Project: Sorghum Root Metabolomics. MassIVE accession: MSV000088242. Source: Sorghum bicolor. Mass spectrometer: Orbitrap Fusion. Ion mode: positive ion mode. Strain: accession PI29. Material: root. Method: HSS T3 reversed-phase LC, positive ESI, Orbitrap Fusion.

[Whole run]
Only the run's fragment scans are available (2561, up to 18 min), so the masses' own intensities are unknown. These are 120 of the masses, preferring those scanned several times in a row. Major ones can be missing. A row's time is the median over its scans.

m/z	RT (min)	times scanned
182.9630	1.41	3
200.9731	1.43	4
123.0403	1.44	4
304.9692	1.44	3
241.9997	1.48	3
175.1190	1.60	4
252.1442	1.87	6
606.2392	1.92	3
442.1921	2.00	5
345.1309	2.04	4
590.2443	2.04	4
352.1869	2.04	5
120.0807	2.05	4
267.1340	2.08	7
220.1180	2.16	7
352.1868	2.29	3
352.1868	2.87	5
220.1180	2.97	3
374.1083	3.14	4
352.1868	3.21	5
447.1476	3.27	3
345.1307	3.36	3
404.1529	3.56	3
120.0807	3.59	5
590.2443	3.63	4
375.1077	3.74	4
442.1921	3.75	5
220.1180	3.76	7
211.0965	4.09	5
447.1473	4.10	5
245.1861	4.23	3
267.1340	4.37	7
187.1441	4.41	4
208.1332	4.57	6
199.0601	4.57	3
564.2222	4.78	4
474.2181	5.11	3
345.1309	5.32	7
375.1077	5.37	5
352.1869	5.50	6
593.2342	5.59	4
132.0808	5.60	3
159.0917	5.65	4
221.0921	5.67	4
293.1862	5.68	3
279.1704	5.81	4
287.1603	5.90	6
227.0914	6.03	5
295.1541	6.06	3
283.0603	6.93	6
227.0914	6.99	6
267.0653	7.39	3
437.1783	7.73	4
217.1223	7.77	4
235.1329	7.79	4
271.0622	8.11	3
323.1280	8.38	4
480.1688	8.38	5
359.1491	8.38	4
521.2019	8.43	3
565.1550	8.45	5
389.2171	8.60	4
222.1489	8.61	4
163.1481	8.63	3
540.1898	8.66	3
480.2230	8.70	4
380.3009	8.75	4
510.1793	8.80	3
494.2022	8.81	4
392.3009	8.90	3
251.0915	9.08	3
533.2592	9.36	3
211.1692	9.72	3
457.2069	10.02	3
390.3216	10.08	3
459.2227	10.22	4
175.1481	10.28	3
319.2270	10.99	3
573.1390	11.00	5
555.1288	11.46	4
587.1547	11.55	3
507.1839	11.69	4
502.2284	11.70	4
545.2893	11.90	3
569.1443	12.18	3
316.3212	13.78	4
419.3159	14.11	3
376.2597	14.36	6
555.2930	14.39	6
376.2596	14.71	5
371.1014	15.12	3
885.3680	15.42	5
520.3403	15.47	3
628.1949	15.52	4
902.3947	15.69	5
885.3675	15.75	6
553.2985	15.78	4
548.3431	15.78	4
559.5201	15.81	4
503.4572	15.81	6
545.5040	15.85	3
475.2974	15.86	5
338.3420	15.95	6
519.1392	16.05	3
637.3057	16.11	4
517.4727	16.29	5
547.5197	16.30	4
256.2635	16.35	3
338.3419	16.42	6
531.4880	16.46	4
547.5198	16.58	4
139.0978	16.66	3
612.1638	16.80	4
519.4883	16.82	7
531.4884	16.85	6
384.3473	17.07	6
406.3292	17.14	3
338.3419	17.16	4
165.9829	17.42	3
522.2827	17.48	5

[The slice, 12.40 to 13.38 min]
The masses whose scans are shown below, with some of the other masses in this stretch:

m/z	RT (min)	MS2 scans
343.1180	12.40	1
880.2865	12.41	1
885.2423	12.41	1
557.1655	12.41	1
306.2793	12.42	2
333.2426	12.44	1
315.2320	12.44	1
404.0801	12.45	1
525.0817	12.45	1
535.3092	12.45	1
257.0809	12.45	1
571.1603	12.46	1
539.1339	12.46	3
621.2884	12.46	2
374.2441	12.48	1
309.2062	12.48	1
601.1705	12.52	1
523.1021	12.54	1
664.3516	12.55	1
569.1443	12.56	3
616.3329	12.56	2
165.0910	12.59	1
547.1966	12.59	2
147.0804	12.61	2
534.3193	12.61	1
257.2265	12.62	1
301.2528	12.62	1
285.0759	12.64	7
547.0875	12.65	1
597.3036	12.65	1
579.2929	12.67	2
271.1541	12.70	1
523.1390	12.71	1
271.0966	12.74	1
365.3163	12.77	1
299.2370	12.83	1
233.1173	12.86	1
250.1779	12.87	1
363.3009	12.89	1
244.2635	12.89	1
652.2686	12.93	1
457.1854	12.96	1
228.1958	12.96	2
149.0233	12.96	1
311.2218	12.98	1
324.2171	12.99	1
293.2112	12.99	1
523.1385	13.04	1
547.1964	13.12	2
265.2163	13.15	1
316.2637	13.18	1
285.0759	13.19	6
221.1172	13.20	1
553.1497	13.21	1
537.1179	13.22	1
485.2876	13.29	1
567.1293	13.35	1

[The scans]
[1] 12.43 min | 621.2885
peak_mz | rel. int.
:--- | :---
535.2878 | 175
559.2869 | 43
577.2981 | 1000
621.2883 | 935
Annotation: Likely formula C30H46O12 ([M+Na]+, ion C30H46NaO12+).
Fragment ions: 621.2883 C30H46NaO12+ precursor | 577.2981 C29H46NaO10+ (loss of CO2) | 559.2869 C29H44NaO9+ (loss of CH2O3) | 535.2878 C29H43O9+ (loss of CH3NaO3)

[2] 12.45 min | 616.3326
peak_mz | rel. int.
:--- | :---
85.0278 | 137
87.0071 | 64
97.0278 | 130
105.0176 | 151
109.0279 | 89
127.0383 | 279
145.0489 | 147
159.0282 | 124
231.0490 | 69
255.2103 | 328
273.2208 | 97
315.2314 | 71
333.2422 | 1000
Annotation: Likely formula C30H46O12 ([M+NH4]+, ion C30H50NO12+). Likely class: Prenol lipids.
Fragment ions: 333.2422 C21H33O3+ | 315.2314 C21H31O2+ | 273.2208 C19H29O+ | 255.2103 C19H27+ | 231.0490 C9H11O7+ | 159.0282 C6H7O5+ | 145.0489 C6H9O4+ | 127.0383 C6H7O3+ | 109.0279 C6H5O2+ | 105.0176 C3H5O4+ | 97.0278 C5H5O2+ | 87.0071 C3H3O3+ | 85.0278 C4H5O2+

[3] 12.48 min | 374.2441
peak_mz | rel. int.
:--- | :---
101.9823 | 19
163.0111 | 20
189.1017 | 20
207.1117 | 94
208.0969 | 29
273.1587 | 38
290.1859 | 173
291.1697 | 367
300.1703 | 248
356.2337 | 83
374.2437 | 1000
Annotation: Likely formula C21H31N3O3 ([M+H]+, ion C21H32N3O3+).
Fragment ions: 374.2437 C21H32N3O3+ precursor | 300.1703 C17H22N3O2+ (loss of C4H10O) | 291.1697 C16H23N2O3+ (loss of C5H9N) | 290.1859 C16H24N3O2+ (loss of C5H8O) | 273.1587 C16H21N2O2+ | 208.0969 C11H14NO3+ | 207.1117 C11H15N2O2+ | 189.1017 C11H13N2O+

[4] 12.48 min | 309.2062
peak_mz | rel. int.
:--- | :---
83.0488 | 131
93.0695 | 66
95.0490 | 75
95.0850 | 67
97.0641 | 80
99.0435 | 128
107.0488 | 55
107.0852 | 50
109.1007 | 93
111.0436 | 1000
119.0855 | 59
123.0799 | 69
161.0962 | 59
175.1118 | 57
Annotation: Ion formula C18H29O4+; adduct and structure open.
Fragment ions: 175.1118 C12H15O+ | 161.0962 C11H13O+ | 123.0799 C8H11O+ | 119.0855 C9H11+ | 111.0436 C6H7O2+ | 109.1007 C8H13+ | 107.0852 C8H11+ | 107.0488 C7H7O+ | 99.0435 C5H7O2+ | 97.0641 C6H9O+ | 95.0850 C7H11+ | 95.0490 C6H7O+ | 93.0695 C7H9+ | 83.0488 C5H7O+

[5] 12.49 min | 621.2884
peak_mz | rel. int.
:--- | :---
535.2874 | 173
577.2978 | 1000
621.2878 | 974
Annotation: Likely formula C30H46O12 ([M+Na]+, ion C30H46NaO12+).
Fragment ions: 621.2878 C30H46NaO12+ precursor | 577.2978 C29H46NaO10+ (loss of CO2)

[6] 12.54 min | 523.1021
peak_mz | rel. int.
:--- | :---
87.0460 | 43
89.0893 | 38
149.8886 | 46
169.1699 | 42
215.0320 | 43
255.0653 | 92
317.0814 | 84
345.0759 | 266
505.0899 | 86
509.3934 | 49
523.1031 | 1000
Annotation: Tentative composition C30H19O9+. This scan alone may not settle the call.

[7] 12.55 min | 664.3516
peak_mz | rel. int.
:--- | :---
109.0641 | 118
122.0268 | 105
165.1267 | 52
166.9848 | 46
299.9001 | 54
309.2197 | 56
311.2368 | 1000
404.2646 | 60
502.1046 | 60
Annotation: Low-mass fragments fit 165.1267 C11H17O+, 109.0641 C7H9O+. No formula scored well. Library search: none.

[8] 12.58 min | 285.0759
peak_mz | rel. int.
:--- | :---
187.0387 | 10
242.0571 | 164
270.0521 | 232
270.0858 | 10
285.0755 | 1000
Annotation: Ion formula C16H13O5+; adduct and structure open.
Fragment ions: 285.0755 C16H13O5+ precursor | 270.0521 C15H10O5+• | 242.0571 C14H10O4+• | 187.0387 C11H7O3+ (loss of C5H6O2)

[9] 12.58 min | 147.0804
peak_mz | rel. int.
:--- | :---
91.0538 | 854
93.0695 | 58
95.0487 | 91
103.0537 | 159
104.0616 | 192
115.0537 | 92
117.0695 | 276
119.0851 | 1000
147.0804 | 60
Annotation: Tentatively 2,4,6-trimethylbenzoic acid, Cc1cc(C)c(C(=O)O)c(C)c1 (C10H12O2, [M+H-H2O]+). Likely class: Benzene and substituted derivatives.
Chance of each structure for C10H12O2 [M+H-H2O]+: 2,4,6-trimethylbenzoic acid, Cc1cc(C)c(C(=O)O)c(C)c1, p=0.53 | other, p=0.47
Fragment ions: 147.0804 C10H11O+ precursor | 119.0851 C9H11+ (loss of CO) | 117.0695 C9H9+ (loss of CH2O) | 115.0537 C9H7+ (loss of CH4O) | 104.0616 C8H8+• | 103.0537 C8H7+ (loss of C2H4O) | 95.0487 C6H7O+ (loss of C4H4) | 93.0695 C7H9+ (loss of C3H2O) | 91.0538 C7H7+ (loss of C3H4O)

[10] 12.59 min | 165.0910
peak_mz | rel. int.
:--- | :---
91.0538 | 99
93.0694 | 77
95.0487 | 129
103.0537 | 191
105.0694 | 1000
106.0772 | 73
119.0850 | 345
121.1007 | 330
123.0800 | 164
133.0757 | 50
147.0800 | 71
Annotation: Appears at about the same time as scan 9, and the two masses fit one molecule, C10H12O2, as [M+H-H2O]+ there and [M+H]+ here. That would make the ion C10H13O2+.
Fragment ions: 121.1007 C9H13+ (loss of CO2) | 119.0850 C9H11+ (loss of CH2O2) | 105.0694 C8H9+ (loss of C2H4O2) | 103.0537 C8H7+ (loss of C2H6O2) | 95.0487 C6H7O+ (loss of C4H6O) | 91.0538 C7H7+ (loss of C3H6O2)

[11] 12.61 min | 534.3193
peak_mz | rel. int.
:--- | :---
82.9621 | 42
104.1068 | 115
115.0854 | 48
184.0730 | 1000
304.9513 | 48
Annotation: Likely the lipid PC 18:2 (C26H48NO8P, [M+H]+).
Fragment ions: 184.0730 C5H15NO4P+ | 104.1068 C5H14NO+

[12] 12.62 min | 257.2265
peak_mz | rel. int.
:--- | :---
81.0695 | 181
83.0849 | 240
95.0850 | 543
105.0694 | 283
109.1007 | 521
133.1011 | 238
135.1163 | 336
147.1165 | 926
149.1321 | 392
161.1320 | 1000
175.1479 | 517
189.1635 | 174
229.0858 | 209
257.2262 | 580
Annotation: Ion formula C19H29+; adduct and structure open. Likely class: Steroids and steroid derivatives.
Chance of each structure: Androstane-3,17-diol, CC12CCC3C(CCC4CC(O)CCC43C)C1CCC2O as [M+H-2H2O]+, p=0.08 | CC12CCCC1C1CC=C3CC(O)CCC3(C)C1CC2 as [M+H-H2O]+, p=0.08 | CC12CCCC=C1CCC1C2CCC2(C)C(O)CCC12 as [M+H-H2O]+, p=0.08 | other, p=0.76
Fragment ions: 257.2262 C19H29+ precursor | 189.1635 C14H21+ (loss of C5H8) | 175.1479 C13H19+ (loss of C6H10) | 161.1320 C12H17+ (loss of C7H12) | 149.1321 C11H17+ | 147.1165 C11H15+ | 135.1163 C10H15+ | 133.1011 C10H13+ | 109.1007 C8H13+ | 105.0694 C8H9+ | 95.0850 C7H11+ | 83.0849 C6H11+ | 81.0695 C6H9+

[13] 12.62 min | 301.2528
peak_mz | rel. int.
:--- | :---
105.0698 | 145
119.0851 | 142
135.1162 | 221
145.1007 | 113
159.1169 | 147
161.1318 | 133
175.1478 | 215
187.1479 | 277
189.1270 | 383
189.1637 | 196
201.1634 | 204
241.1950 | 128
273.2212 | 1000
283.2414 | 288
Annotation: Ion formula C21H33O+; adduct and structure open.
Chance of each structure for C21H32O [M+H]+: Allylestrenol, C=CCC1(O)CCC2C3CCC4=CCCCC4C3CCC21C, p=0.40 | C=CC1(C)C=C2CCC3C(C)(C(C)=O)CCCC3(C)C2CC1, p=0.05 | C=CC1CCC2C3CCC4CC(=O)CCC4(C)C3CCC12C, p=0.03 | other, p=0.52
Fragment ions: 283.2414 C21H31+ (loss of H2O) | 273.2212 C19H29O+ (loss of C2H4) | 241.1950 C18H25+ (loss of C3H8O) | 201.1634 C15H21+ | 189.1637 C14H21+ | 189.1270 C13H17O+ | 187.1479 C14H19+ | 175.1478 C13H19+ | 161.1318 C12H17+ | 159.1169 C12H15+ | 145.1007 C11H13+ | 135.1162 C10H15+ | 119.0851 C9H11+ | 105.0698 C8H9+

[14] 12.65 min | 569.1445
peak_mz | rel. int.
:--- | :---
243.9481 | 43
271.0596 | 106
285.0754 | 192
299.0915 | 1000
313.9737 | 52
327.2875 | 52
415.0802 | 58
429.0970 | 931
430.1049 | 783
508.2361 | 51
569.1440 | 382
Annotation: Tentative composition C32H25O10+. This scan alone may not settle the call.

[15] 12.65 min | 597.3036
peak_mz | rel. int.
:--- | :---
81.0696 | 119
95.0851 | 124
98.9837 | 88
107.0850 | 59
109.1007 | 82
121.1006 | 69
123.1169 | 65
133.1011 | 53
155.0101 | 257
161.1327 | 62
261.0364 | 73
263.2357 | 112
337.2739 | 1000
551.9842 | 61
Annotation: Ion formula C27H50O12P+; adduct and structure open.

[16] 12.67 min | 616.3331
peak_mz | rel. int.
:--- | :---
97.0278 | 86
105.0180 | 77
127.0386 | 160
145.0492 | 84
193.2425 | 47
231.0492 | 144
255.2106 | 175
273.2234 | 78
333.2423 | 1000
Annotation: Likely formula C30H46O12 ([M+NH4]+, ion C30H50NO12+).
Fragment ions: 333.2423 C21H33O3+ | 255.2106 C19H27+ | 231.0492 C9H11O7+ | 145.0492 C6H9O4+ | 127.0386 C6H7O3+ | 105.0180 C3H5O4+ | 97.0278 C5H5O2+

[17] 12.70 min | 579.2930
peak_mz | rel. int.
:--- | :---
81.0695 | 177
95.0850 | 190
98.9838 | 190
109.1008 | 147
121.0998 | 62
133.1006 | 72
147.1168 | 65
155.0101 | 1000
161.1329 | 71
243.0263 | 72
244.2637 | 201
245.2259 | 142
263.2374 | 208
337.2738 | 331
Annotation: Tentative composition C27H48O11P+. Likely class: Glycerophospholipids.
Fragment ions: 245.2259 C18H29+ | 243.0263 C6H12O8P+ | 161.1329 C12H17+ | 155.0101 C3H8O5P+ | 147.1168 C11H15+ | 133.1006 C10H13+ | 109.1008 C8H13+ | 98.9838 H4O4P+ | 95.0850 C7H11+ | 81.0695 C6H9+

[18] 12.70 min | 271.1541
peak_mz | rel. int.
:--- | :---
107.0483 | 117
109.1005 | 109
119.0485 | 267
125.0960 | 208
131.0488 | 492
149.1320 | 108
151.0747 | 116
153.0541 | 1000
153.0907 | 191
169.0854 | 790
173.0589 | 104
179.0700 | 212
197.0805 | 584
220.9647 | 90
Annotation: Likely formula C14H22O5 ([M+H]+, ion C14H23O5+).
Fragment ions: 197.0805 C10H13O4+ (loss of C4H10O) | 173.0589 C11H9O2+ | 169.0854 C9H13O3+ | 153.0907 C9H13O2+ | 153.0541 C8H9O3+ | 151.0747 C9H11O2+ | 149.1320 C11H17+ | 131.0488 C9H7O+ | 125.0960 C8H13O+ | 119.0485 C8H7O+ | 109.1005 C8H13+ | 107.0483 C7H7O+

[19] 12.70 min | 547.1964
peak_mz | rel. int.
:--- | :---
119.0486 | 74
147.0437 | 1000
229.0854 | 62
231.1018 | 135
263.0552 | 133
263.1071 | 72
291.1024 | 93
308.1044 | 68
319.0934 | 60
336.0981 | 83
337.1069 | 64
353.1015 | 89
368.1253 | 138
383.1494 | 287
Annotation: Likely formula C31H30O9 ([M+H]+, ion C31H31O9+).
Fragment ions: 368.1253 C21H20O6+• | 353.1015 C20H17O6+ | 337.1069 C20H17O5+ | 231.1018 C14H15O3+ | 229.0854 C14H13O3+ | 147.0437 C9H7O2+ | 119.0486 C8H7O+

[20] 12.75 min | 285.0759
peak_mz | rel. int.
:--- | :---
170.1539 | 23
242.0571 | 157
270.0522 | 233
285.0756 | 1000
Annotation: [M+H]+ of C16H12O5; a weak lead is Acacetin, COc1ccc(-c2cc(=O)c3c(O)cc(O)cc3o2)cc1 or something close to it.
Chance of each structure for C16H12O5 [M+H]+: Acacetin, COc1ccc(-c2cc(=O)c3c(O)cc(O)cc3o2)cc1, p=0.21 | Genkwanin, COc1cc(O)c2c(=O)cc(-c3ccc(O)cc3)oc2c1, p=0.08 | other, p=0.71
Fragment ions: 285.0756 C16H13O5+ precursor | 270.0522 C15H10O5+• | 242.0571 C14H10O4+•

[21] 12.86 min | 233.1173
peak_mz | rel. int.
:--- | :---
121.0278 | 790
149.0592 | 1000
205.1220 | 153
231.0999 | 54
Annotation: Ion formula C14H17O3+; adduct and structure open.
Fragment ions: 205.1220 C13H17O2+ (loss of CO) | 149.0592 C9H9O2+ (loss of C5H8O) | 121.0278 C7H5O2+

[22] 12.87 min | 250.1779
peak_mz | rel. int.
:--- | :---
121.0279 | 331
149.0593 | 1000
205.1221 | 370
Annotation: Ion formula C13H25NNaO2+; adduct and structure open. Another ion of the same compound would help confirm this. Some main peaks are unassigned, so the spectrum may be mixed.

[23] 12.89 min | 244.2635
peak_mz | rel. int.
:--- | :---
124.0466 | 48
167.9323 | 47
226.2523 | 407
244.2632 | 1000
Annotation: Likely formula C15H33NO ([M+H]+, ion C15H34NO+).
Fragment ions: 244.2632 C15H34NO+ precursor | 226.2523 C15H32N+ (loss of H2O)

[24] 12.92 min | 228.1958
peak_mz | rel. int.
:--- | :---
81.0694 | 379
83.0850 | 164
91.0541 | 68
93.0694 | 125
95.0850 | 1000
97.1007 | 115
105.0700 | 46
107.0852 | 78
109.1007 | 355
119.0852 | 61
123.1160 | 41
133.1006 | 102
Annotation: Ion formula C13H26NO2+; adduct and structure open.
Fragment ions: 133.1006 C10H13+ | 123.1160 C9H15+ | 119.0852 C9H11+ | 109.1007 C8H13+ | 107.0852 C8H11+ | 105.0700 C8H9+ | 97.1007 C7H13+ | 95.0850 C7H11+ | 93.0694 C7H9+ | 91.0541 C7H7+ | 83.0850 C6H11+ | 81.0694 C6H9+

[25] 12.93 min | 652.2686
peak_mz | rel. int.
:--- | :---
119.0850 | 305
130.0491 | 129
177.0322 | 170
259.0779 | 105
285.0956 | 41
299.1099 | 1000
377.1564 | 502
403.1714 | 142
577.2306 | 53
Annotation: Low-mass fragments fit 130.0491 C5H8NO3+, 119.0850 C9H11+. No formula scored well. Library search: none.

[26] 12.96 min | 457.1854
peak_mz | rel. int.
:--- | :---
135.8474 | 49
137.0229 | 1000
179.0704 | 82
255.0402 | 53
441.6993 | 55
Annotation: Tentative composition C25H29O8+.
Fragment ions: 179.0704 C10H11O3+ | 137.0229 C7H5O3+

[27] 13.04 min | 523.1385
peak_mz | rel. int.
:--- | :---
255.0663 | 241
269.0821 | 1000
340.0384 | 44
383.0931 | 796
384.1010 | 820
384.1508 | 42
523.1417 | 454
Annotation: Formula candidates: C23H27N2O10S+ 0.54. Top candidate: [M+H]+ of C23H26N2O10S. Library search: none.

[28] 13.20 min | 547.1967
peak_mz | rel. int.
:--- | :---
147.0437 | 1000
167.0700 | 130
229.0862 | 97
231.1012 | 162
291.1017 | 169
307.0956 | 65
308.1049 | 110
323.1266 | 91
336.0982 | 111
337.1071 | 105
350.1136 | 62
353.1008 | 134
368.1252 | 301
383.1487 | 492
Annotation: Likely formula C31H30O9 ([M+H]+, ion C31H31O9+).
Fragment ions: 383.1487 C22H23O6+ | 368.1252 C21H20O6+• | 353.1008 C20H17O6+ | 336.0982 C20H16O5+• | 323.1266 C20H19O4+ | 307.0956 C19H15O4+ | 231.1012 C14H15O3+ | 167.0700 C9H11O3+ | 147.0437 C9H7O2+

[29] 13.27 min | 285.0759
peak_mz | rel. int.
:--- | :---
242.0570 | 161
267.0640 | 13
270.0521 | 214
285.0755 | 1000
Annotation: Ion formula C16H13O5+; adduct and structure open.
Fragment ions: 285.0755 C16H13O5+ precursor | 270.0521 C15H10O5+• | 267.0640 C16H11O4+ (loss of H2O) | 242.0570 C14H10O4+•

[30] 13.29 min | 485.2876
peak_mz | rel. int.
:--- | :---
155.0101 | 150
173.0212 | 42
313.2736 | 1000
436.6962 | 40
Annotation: Tentatively the lipid LPG 16:0 (C22H45O9P, [M+H]+).
Fragment ions: 313.2736 C19H37O3+ | 173.0212 C3H10O6P+ | 155.0101 C3H8O5P+

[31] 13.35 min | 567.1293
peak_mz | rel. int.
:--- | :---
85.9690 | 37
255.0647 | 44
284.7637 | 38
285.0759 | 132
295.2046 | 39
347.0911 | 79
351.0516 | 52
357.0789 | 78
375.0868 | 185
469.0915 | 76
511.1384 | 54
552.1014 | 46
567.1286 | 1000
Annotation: Likely formula C32H22O10 ([M+H]+, ion C32H23O10+).

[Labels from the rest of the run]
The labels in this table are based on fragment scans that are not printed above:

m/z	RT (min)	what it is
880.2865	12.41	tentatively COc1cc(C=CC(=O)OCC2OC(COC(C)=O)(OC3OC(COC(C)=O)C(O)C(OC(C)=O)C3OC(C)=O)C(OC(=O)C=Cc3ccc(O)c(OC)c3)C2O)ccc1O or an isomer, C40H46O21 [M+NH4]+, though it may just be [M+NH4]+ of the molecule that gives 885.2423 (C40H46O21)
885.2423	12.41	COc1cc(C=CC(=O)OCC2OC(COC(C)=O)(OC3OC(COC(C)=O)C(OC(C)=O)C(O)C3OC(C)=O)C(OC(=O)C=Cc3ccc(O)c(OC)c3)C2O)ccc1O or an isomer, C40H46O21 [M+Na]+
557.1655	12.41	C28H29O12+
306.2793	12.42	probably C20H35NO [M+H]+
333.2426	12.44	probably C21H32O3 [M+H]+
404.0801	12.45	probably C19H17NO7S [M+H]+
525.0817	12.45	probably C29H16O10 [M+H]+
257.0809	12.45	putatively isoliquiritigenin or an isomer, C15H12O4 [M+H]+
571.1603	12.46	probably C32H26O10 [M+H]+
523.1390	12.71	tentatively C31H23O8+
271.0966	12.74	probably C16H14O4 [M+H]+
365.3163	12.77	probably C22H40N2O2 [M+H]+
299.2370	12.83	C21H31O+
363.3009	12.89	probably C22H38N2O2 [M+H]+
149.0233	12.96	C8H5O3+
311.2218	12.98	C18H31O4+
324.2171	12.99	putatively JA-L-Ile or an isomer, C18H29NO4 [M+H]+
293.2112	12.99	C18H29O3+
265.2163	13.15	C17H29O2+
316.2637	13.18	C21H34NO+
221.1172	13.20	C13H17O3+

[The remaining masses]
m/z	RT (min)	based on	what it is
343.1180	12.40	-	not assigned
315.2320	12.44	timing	probably [M+H-H2O]+ of the molecule that gives 333.2426 (C21H32O3)
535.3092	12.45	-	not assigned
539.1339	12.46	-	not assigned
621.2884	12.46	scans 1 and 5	probably C30H46O12 [M+Na]+
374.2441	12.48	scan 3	probably C21H31N3O3 [M+H]+
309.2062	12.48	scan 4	C18H29O4+
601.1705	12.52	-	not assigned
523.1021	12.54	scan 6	tentatively C30H19O9+
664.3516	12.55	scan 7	not assigned
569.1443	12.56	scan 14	tentatively C32H25O10+
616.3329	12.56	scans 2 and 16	probably C30H46O12 [M+NH4]+
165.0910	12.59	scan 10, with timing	probably [M+H]+ of the molecule that gives 147.0804 (tentatively 2,4,6-trimethylbenzoic acid)
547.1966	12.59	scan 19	probably C31H30O9 [M+H]+
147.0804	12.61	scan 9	tentatively 2,4,6-trimethylbenzoic acid, C10H12O2 [M+H-H2O]+
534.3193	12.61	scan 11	likely PC 18:2, C26H48NO8P [M+H]+
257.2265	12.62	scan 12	C19H29+
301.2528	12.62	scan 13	C21H33O+
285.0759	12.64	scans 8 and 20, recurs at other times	tentatively Acacetin or an isomer, C16H12O5 [M+H]+ (perhaps background, or a peak's tail)
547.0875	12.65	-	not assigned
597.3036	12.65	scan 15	probably C27H50O12P+
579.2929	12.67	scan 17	tentatively C27H48O11P+
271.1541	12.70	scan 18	probably C14H22O5 [M+H]+
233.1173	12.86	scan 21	C14H17O3+
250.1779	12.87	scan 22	probably C13H25NNaO2+ (the spectrum may be mixed)
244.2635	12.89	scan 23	probably C15H33NO [M+H]+
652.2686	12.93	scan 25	not assigned
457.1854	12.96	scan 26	tentatively C25H29O8+
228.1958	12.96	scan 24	C13H26NO2+
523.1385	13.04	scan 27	not assigned
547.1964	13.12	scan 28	probably C31H30O9 [M+H]+
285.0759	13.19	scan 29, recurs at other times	C16H13O5+ (perhaps background, or a peak's tail)
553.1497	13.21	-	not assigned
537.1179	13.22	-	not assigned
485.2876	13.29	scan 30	tentatively LPG 16:0, C22H45O9P [M+H]+
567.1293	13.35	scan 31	probably C32H22O10 [M+H]+

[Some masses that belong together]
- At 12.44 min, 2 masses probably come from one molecule, C21H32O3: 333.2426 [M+H]+ and 315.2320 [M+H-H2O]+.
- At 12.61 min, 2 masses probably come from one molecule, tentatively 2,4,6-trimethylbenzoic acid (C10H12O2): 147.0804 [M+H-H2O]+ and 165.0910 [M+H]+.